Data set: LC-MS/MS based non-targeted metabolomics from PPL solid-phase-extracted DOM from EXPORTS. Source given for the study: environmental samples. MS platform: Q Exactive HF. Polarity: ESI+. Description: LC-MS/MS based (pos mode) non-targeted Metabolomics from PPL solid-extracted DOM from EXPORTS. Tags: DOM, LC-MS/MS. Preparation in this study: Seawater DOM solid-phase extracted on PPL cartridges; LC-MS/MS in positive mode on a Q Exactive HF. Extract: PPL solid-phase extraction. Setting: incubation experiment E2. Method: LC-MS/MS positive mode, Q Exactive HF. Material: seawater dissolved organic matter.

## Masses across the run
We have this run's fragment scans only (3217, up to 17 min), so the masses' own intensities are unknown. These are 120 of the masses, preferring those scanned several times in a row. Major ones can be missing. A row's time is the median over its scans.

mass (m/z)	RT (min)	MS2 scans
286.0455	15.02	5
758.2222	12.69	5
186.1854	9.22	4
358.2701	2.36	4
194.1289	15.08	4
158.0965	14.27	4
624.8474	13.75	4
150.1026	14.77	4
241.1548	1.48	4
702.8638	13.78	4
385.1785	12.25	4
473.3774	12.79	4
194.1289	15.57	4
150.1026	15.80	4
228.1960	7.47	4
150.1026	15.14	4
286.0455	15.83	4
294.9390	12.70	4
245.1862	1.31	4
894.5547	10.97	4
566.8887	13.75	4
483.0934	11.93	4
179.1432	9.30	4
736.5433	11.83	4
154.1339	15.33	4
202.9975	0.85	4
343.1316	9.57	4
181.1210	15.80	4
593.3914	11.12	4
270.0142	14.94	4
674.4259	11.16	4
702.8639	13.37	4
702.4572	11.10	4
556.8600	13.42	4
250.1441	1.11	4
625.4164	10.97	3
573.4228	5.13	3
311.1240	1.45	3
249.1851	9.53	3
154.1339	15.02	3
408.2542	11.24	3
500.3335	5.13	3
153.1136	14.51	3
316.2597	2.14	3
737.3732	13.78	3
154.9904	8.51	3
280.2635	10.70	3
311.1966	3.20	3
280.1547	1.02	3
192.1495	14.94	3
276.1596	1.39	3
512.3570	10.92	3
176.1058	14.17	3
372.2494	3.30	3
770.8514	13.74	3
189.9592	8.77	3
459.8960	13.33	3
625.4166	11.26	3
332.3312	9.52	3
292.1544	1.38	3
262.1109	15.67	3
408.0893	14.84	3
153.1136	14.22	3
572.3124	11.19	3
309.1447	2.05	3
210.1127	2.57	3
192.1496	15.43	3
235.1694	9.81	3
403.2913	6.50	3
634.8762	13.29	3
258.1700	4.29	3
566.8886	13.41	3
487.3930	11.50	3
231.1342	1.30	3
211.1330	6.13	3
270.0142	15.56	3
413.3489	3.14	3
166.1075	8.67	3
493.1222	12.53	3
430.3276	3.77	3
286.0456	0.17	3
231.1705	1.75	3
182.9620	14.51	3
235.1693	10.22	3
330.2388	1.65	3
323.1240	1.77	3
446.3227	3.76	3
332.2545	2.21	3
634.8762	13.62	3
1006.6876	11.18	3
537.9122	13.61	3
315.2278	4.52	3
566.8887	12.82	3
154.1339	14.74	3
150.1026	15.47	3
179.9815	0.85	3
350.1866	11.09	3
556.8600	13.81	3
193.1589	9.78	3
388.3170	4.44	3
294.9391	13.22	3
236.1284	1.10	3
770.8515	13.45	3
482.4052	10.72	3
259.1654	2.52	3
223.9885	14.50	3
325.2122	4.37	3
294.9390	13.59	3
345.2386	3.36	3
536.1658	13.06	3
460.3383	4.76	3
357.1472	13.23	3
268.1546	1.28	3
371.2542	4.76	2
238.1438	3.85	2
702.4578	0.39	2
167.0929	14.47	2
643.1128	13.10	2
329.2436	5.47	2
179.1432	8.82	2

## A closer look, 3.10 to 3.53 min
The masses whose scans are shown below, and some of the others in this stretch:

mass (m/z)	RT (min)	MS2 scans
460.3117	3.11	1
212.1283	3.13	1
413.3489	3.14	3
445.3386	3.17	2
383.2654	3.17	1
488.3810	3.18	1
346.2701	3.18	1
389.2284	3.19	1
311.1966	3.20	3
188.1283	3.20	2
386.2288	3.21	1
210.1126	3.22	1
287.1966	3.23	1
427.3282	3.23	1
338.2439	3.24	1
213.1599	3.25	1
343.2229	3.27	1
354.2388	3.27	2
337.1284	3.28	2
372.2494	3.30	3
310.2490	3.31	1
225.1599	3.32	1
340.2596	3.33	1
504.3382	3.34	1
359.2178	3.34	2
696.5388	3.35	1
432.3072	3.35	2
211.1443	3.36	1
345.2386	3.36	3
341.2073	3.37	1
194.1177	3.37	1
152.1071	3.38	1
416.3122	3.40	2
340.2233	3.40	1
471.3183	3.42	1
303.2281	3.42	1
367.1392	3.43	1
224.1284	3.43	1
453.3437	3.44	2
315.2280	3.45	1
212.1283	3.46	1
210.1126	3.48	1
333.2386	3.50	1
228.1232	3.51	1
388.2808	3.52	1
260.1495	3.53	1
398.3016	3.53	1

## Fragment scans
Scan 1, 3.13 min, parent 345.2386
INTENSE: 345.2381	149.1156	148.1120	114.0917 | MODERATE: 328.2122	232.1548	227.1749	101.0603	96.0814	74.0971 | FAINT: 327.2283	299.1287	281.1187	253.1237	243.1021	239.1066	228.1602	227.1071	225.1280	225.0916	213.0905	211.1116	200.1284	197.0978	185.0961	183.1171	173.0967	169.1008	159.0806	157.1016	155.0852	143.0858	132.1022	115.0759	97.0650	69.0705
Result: C17H33N2O5+; most likely C17H32N2O5 as [M+H]+. No structure assigned. Class: Fatty Acyls.
Peak assignments:
69.0705 C5H9+
74.0971 C4H12N+
96.0814 C6H10N+
97.0650 C6H9O+
101.0603 C5H9O2+
114.0917 C6H12NO+
115.0759 C6H11O2+
132.1022 C6H14NO2+
143.0858 C11H11+
148.1120 C10H14N+
155.0852 C12H11+
157.1016 C12H13+
159.0806 C11H11O+
169.1008 C13H13+
173.0967 C12H13O+
183.1171 C14H15+
185.0961 C13H13O+
200.1284 C10H18NO3+
228.1602 C12H22NO3+
232.1548 C11H22NO4+
327.2283 C17H31N2O4+ (H2O lost)
328.2122 C17H30NO5+ (NH3 lost)
345.2381 precursor

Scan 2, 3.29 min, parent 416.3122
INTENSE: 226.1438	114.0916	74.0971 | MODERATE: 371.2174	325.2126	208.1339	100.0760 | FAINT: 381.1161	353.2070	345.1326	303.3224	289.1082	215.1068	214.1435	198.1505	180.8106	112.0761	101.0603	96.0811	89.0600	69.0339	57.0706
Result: Tentative formulas, best first: C21H42N3O5+ 0.56. The first would be C21H41N3O5 as [M+H]+. Assuming C21H42N3O5+: fragments: 226.1438 C12H20NO3+, 215.1068 C14H15O2+, 214.1435 C11H20NO3+, 208.1339 C12H18NO2+, 114.0916 C6H12NO+, 112.0761 C6H10NO+, 101.0603 C5H9O2+, 100.0760 C5H10NO+, 96.0811 C6H10N+, 74.0971 C4H12N+, 69.0339 C4H5O+, 57.0706 C4H9+. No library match.

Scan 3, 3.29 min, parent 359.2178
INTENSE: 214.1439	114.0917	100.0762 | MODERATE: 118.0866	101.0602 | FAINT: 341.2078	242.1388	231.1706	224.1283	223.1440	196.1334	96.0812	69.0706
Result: Composition C17H31N2O6+; not identified further. Class: Carboxylic acids and derivatives.
Peak assignments:
69.0706 C5H9+
96.0812 C6H10N+
100.0762 C5H10NO+
101.0602 C5H9O2+
114.0917 C6H12NO+
118.0866 C5H12NO2+
214.1439 C11H20NO3+
231.1706 C11H23N2O3+
242.1388 C12H20NO4+

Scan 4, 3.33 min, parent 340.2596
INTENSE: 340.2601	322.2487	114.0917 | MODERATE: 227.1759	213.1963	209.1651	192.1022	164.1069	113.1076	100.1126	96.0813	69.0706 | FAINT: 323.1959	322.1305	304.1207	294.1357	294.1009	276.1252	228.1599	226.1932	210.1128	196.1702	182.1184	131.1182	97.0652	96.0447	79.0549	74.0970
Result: Likely O=C1CCCCCNC(=O)CCCCCNC(=O)CCCCCN1 (C18H33N3O3, [M+H]+). Class: Lactams.
Peak assignments:
69.0706 C5H9+
74.0970 C4H12N+
96.0447 C5H6NO+
96.0813 C6H10N+
97.0652 C6H9O+
100.1126 C6H14N+
113.1076 C6H13N2+
114.0917 C6H12NO+
131.1182 C6H15N2O+
164.1069 C10H14NO+
196.1702 C12H22NO+
209.1651 C12H21N2O+
210.1128 C11H16NO3+
213.1963 C12H25N2O+
227.1759 C12H23N2O2+
228.1599 C12H22NO3+
340.2601 precursor
Candidates for C18H33N3O3 [M+H]+, with the chance of each:
O=C1CCCCCNC(=O)CCCCCNC(=O)CCCCCN1, p=72%
other, p=28%

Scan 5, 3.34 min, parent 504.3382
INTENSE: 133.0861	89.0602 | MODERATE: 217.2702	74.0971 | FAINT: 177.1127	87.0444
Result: C22H50NO11+; most likely C22H46O11 as [M+NH4]+. No structure assigned. Class: Organooxygen compounds.
Peak assignments:
87.0444 C4H7O2+
89.0602 C4H9O2+
133.0861 C6H13O3+
177.1127 C8H17O4+
Candidates for C22H46O11 [M+NH4]+, with the chance of each:
CCOCCOCCOCCOCCOCCOCCOCCOCCOCCOCCO, p=50%
CCC(O)COCCOCCOCCOCCOCCOCCOCCOCCOCCO, p=4%
other, p=46%

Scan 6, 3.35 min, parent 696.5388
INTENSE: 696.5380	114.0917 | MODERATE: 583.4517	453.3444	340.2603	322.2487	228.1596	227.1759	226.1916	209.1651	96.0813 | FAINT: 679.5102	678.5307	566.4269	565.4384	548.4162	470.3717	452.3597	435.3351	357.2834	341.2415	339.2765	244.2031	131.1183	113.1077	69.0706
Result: C36H70N7O6+; most likely C36H69N7O6 as [M+H]+. No structure assigned.
Peak assignments:
69.0706 C5H9+
96.0813 C6H10N+
113.1077 C6H13N2+
114.0917 C6H12NO+
131.1183 C6H15N2O+
209.1651 C12H21N2O+
226.1916 C12H24N3O+
227.1759 C12H23N2O2+
228.1596 C12H22NO3+
244.2031 C12H26N3O2+
322.2487 C16H30N6O+•
339.2765 C18H35N4O2+
340.2603 C18H34N3O3+
341.2415 C13H33N4O6+
435.3351 C24H43N4O3+
452.3597 C24H46N5O3+
453.3444 C24H45N4O4+
470.3717 C24H48N5O4+
678.5307 C36H68N7O5+ (H2O lost)
696.5380 precursor
Candidates, with the chance of each:
NCCCCCC(=O)NCCCCCC(=O)NCCCCCC(=O)NCCCCCC(=O)NCCCCCC(=O)NCCCCCC(N)=O as [M+H]+ (in silico), p=19%
O=C1CCCCCNC(=O)CCCCCNC(=O)CCCCCNC(=O)CCCCCNC(=O)CCCCCNC(=O)CCCCCN1 as [M+NH4]+, p=3%
other, p=78%

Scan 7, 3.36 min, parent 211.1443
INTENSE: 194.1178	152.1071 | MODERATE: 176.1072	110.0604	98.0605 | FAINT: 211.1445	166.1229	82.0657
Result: Composition C11H19N2O2+; not identified further.
Peak assignments:
98.0605 C5H8NO+
110.0604 C6H8NO+
152.1071 C9H14NO+ (C2H5NO lost)
166.1229 C10H16NO+ (CH3NO lost)
176.1072 C11H14NO+ (H2O + NH3 lost)
194.1178 C11H16NO2+ (NH3 lost)
211.1445 precursor

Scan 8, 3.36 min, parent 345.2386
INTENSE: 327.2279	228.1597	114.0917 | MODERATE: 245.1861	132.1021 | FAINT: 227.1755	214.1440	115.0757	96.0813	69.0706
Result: C17H33N2O5+; most likely C17H32N2O5 as [M+H]+. No structure assigned. Class: Fatty Acyls.
Peak assignments:
69.0706 C5H9+
96.0813 C6H10N+
114.0917 C6H12NO+
132.1021 C6H14NO2+
214.1440 C11H20NO3+
227.1755 C12H23N2O2+
228.1597 C12H22NO3+
245.1861 C12H25N2O3+
327.2279 C17H31N2O4+ (H2O lost)

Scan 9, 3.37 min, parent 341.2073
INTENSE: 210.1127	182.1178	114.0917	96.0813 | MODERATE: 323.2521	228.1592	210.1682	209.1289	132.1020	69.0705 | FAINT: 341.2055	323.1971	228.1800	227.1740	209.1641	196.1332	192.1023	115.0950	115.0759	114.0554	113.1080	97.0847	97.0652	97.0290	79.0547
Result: Composition C17H29N2O5+; not identified further.
Peak assignments:
69.0705 C5H9+
79.0547 C6H7+
96.0813 C6H10N+
97.0290 C5H5O2+
113.1080 C6H13N2+
114.0554 C5H8NO2+
114.0917 C6H12NO+
115.0759 C6H11O2+
132.1020 C6H14NO2+
182.1178 C10H16NO2+
192.1023 C11H14NO2+
209.1289 C11H17N2O2+
210.1127 C11H16NO3+
228.1592 C12H22NO3+
341.2055 precursor

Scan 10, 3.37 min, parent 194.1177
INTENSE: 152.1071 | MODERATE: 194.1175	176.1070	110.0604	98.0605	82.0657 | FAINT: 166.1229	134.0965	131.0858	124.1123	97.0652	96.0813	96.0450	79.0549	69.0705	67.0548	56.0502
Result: Composition C11H16NO2+; not identified further.
Peak assignments:
56.0502 C3H6N+
67.0548 C5H7+
69.0705 C5H9+
79.0549 C6H7+
82.0657 C5H8N+
96.0813 C6H10N+ (C5H6O2 lost)
97.0652 C6H9O+ (C5H7NO lost)
98.0605 C5H8NO+ (C6H8O lost)
110.0604 C6H8NO+ (C5H8O lost)
124.1123 C8H14N+ (C3H2O2 lost)
134.0965 C9H12N+ (C2H4O2 lost)
152.1071 C9H14NO+ (C2H2O lost)
166.1229 C10H16NO+ (CO lost)
176.1070 C11H14NO+ (H2O lost)
194.1175 precursor

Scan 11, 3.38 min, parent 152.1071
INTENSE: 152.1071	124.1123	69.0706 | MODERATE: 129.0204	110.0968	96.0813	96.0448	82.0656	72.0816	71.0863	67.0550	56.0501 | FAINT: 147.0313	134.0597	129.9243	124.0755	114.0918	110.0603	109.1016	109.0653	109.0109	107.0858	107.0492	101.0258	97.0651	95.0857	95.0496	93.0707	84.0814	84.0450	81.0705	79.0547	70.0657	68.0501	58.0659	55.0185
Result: Composition C9H14NO+; not identified further.
Peak assignments:
55.0185 C3H3O+ (C6H11N lost)
56.0501 C3H6N+ (C6H8O lost)
58.0659 C3H8N+ (C6H6O lost)
67.0550 C5H7+ (C4H7NO lost)
68.0501 C4H6N+ (C5H8O lost)
69.0706 C5H9+ (C4H5NO lost)
70.0657 C4H8N+ (C5H6O lost)
71.0863 C5H11+ (C4H3NO lost)
72.0816 C4H10N+ (C5H4O lost)
79.0547 C6H7+ (C3H7NO lost)
81.0705 C6H9+ (C3H5NO lost)
82.0656 C5H8N+ (C4H6O lost)
84.0450 C4H6NO+ (C5H8 lost)
84.0814 C5H10N+ (C4H4O lost)
93.0707 C7H9+ (C2H5NO lost)
95.0496 C6H7O+ (C3H7N lost)
95.0857 C7H11+ (C2H3NO lost)
96.0448 C5H6NO+ (C4H8 lost)
96.0813 C6H10N+ (C3H4O lost)
97.0651 C6H9O+ (C3H5N lost)
107.0492 C7H7O+ (C2H7N lost)
107.0858 C8H11+ (CH3NO lost)
109.0653 C7H9O+ (C2H5N lost)
109.1016 C8H13+ (HNCO lost)
110.0603 C6H8NO+ (C3H6 lost)
110.0968 C7H12N+ (C2H2O lost)
114.0918 C6H12NO+ (C3H2 lost)
124.0755 C7H10NO+ (C2H4 lost)
124.1123 C8H14N+ (CO lost)
152.1071 precursor

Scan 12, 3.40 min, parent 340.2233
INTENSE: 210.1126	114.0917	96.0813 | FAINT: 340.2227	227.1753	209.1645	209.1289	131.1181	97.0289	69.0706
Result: Composition C17H30N3O4+; not identified further.
Peak assignments:
69.0706 C5H9+
96.0813 C6H10N+
97.0289 C5H5O2+
114.0917 C6H12NO+
131.1181 C6H15N2O+
209.1289 C11H17N2O2+
210.1126 C11H16NO3+
340.2227 precursor

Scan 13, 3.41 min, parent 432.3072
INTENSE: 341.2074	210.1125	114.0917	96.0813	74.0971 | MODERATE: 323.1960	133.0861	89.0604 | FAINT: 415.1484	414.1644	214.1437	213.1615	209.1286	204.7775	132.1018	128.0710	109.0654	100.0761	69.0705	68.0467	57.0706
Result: Best ion formula, uncertain: C21H42N3O6+. A better scan would help confirm this.
Peak assignments:
57.0706 C4H9+
69.0705 C5H9+
74.0971 C4H12N+
96.0813 C6H10N+
100.0761 C5H10NO+
109.0654 C7H9O+
114.0917 C6H12NO+
128.0710 C6H10NO2+
132.1018 C6H14NO2+
209.1286 C11H17N2O2+
210.1125 C11H16NO3+
214.1437 C11H20NO3+

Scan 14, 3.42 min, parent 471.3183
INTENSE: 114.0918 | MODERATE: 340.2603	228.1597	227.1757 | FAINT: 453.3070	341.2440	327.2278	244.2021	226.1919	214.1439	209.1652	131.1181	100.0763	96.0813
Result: C23H43N4O6+; most likely C23H42N4O6 as [M+H]+. No structure assigned. Class: Fatty Acyls.
Peak assignments:
96.0813 C6H10N+
114.0918 C6H12NO+
131.1181 C6H15N2O+
209.1652 C12H21N2O+
214.1439 C11H20NO3+
226.1919 C12H24N3O+
227.1757 C12H23N2O2+
228.1597 C12H22NO3+
244.2021 C12H26N3O2+
327.2278 C17H31N2O4+
340.2603 C18H34N3O3+
341.2440 C18H33N2O4+
Candidates for C23H42N4O6 [M+H]+, with the chance of each:
NC(=O)CCCCCNC(=O)CCCCCNC(=O)CCCCCNC(=O)CCCC(=O)O (in silico), p=10%
other, p=90%

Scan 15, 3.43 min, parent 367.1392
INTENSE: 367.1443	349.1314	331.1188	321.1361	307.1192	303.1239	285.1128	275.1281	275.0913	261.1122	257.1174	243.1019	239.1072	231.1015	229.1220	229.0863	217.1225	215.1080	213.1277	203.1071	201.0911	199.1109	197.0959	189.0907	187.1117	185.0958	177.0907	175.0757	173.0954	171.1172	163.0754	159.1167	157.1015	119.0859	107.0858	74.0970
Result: Composition C18H23O8+; not identified further. Possibly formed in the source.
Peak assignments:
107.0858 C8H11+
119.0859 C9H11+
157.1015 C12H13+
159.1167 C12H15+
163.0754 C10H11O2+
171.1172 C13H15+
175.0757 C11H11O2+
177.0907 C11H13O2+
185.0958 C13H13O+
187.1117 C13H15O+
189.0907 C12H13O2+
197.0959 C14H13O+
201.0911 C13H13O2+
203.1071 C13H15O2+
213.1277 C15H17O+
215.1080 C14H15O2+
217.1225 C14H17O2+
229.0863 C14H13O3+
229.1220 C15H17O2+
231.1015 C14H15O3+
239.1072 C16H15O2+
243.1019 C15H15O3+
257.1174 C16H17O3+
261.1122 C15H17O4+
275.0913 C15H15O5+ (C3H8O3 lost)
275.1281 C16H19O4+ (C2H4O4 lost)
285.1128 C17H17O4+
303.1239 C17H19O5+ (CH2O2 + H2O lost)
307.1192 C16H19O6+ (C2H4O2 lost)
331.1188 C18H19O6+ (2 H2O lost)

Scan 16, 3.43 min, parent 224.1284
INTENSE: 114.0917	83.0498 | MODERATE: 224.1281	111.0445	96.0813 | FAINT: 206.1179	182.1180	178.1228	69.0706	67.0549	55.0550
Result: Composition C12H18NO3+; not identified further.
Peak assignments:
55.0550 C4H7+
83.0498 C5H7O+
96.0813 C6H10N+
111.0445 C6H7O2+
114.0917 C6H12NO+
178.1228 C11H16NO+ (CH2O2 lost)
206.1179 C12H16NO2+ (H2O lost)
224.1281 precursor

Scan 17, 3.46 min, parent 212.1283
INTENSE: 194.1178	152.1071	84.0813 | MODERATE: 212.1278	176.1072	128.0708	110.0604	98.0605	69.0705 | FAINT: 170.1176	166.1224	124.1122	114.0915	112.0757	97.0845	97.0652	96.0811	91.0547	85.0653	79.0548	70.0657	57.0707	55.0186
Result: Composition C11H18NO3+; not identified further.
Peak assignments:
55.0186 C3H3O+
69.0705 C5H9+
84.0813 C5H10N+
85.0653 C5H9O+
91.0547 C7H7+
96.0811 C6H10N+
98.0605 C5H8NO+
110.0604 C6H8NO+
112.0757 C6H10NO+
114.0915 C6H12NO+ (C5H6O2 lost)
128.0708 C6H10NO2+ (C5H8O lost)
152.1071 C9H14NO+ (C2H4O2 lost)
166.1224 C10H16NO+ (CH2O2 lost)
170.1176 C9H16NO2+ (C2H2O lost)
176.1072 C11H14NO+ (2 H2O lost)
194.1178 C11H16NO2+ (H2O lost)
212.1278 precursor

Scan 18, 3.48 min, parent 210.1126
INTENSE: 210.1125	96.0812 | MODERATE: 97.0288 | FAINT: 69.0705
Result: Composition C11H16NO3+; not identified further.
Peak assignments:
69.0705 C5H9+
96.0812 C6H10N+
97.0288 C5H5O2+
210.1125 precursor

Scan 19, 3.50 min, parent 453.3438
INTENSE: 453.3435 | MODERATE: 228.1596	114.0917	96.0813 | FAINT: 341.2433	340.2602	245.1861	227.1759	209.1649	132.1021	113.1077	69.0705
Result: Likely O=C1CCCCCNC(=O)CCCCCNC(=O)CCCCCNC(=O)CCCCCN1 (C24H44N4O4, [M+H]+). Class: Lactams.
Peak assignments:
69.0705 C5H9+
96.0813 C6H10N+
113.1077 C6H13N2+
114.0917 C6H12NO+
132.1021 C6H14NO2+
209.1649 C12H21N2O+
227.1759 C12H23N2O2+
228.1596 C12H22NO3+
245.1861 C12H25N2O3+
340.2602 C18H34N3O3+
453.3435 precursor
Candidates for C24H44N4O4 [M+H]+, with the chance of each:
O=C1CCCCCNC(=O)CCCCCNC(=O)CCCCCNC(=O)CCCCCN1, p=74%
other, p=26%

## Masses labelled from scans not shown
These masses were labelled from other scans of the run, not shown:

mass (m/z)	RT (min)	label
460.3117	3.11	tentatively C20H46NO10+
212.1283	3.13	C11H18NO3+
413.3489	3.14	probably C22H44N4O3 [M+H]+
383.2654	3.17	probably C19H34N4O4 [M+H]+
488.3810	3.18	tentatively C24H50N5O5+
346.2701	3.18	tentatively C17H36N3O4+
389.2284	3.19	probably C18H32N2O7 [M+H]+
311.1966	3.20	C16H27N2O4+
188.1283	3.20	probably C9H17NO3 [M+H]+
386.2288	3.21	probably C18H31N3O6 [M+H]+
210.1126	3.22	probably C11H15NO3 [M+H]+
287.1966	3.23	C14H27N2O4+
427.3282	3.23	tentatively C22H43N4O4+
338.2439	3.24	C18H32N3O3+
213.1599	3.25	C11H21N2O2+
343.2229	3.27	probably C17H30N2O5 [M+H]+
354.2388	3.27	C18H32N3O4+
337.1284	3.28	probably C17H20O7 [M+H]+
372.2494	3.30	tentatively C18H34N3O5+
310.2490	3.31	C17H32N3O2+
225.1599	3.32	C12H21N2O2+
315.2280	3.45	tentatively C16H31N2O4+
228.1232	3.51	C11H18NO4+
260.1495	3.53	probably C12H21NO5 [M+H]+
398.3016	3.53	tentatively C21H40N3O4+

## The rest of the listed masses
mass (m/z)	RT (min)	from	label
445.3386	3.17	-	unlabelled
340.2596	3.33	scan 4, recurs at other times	likely O=C1CCCCCNC(=O)CCCCCNC(=O)CCCCCN1, C18H33N3O3 [M+H]+, usually a lab contaminant (perhaps background, or a peak's tail)
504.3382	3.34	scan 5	probably C22H46O11 [M+NH4]+
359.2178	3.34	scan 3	C17H31N2O6+
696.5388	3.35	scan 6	probably C36H69N7O6 [M+H]+
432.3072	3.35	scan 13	tentatively C21H42N3O6+
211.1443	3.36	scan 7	C11H19N2O2+
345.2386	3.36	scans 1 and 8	probably C17H32N2O5 [M+H]+
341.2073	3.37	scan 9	C17H29N2O5+
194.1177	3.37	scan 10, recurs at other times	C11H16NO2+ (perhaps background, or a peak's tail)
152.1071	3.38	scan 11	C9H14NO+
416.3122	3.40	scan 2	unlabelled
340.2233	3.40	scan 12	C17H30N3O4+
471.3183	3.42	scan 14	probably C23H42N4O6 [M+H]+
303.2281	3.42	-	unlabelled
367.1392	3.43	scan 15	C18H23O8+
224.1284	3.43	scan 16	C12H18NO3+
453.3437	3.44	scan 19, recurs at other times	likely O=C1CCCCCNC(=O)CCCCCNC(=O)CCCCCNC(=O)CCCCCN1, C24H44N4O4 [M+H]+, usually a lab contaminant (perhaps background, or a peak's tail)
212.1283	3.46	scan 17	C11H18NO3+
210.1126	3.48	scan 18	C11H16NO3+
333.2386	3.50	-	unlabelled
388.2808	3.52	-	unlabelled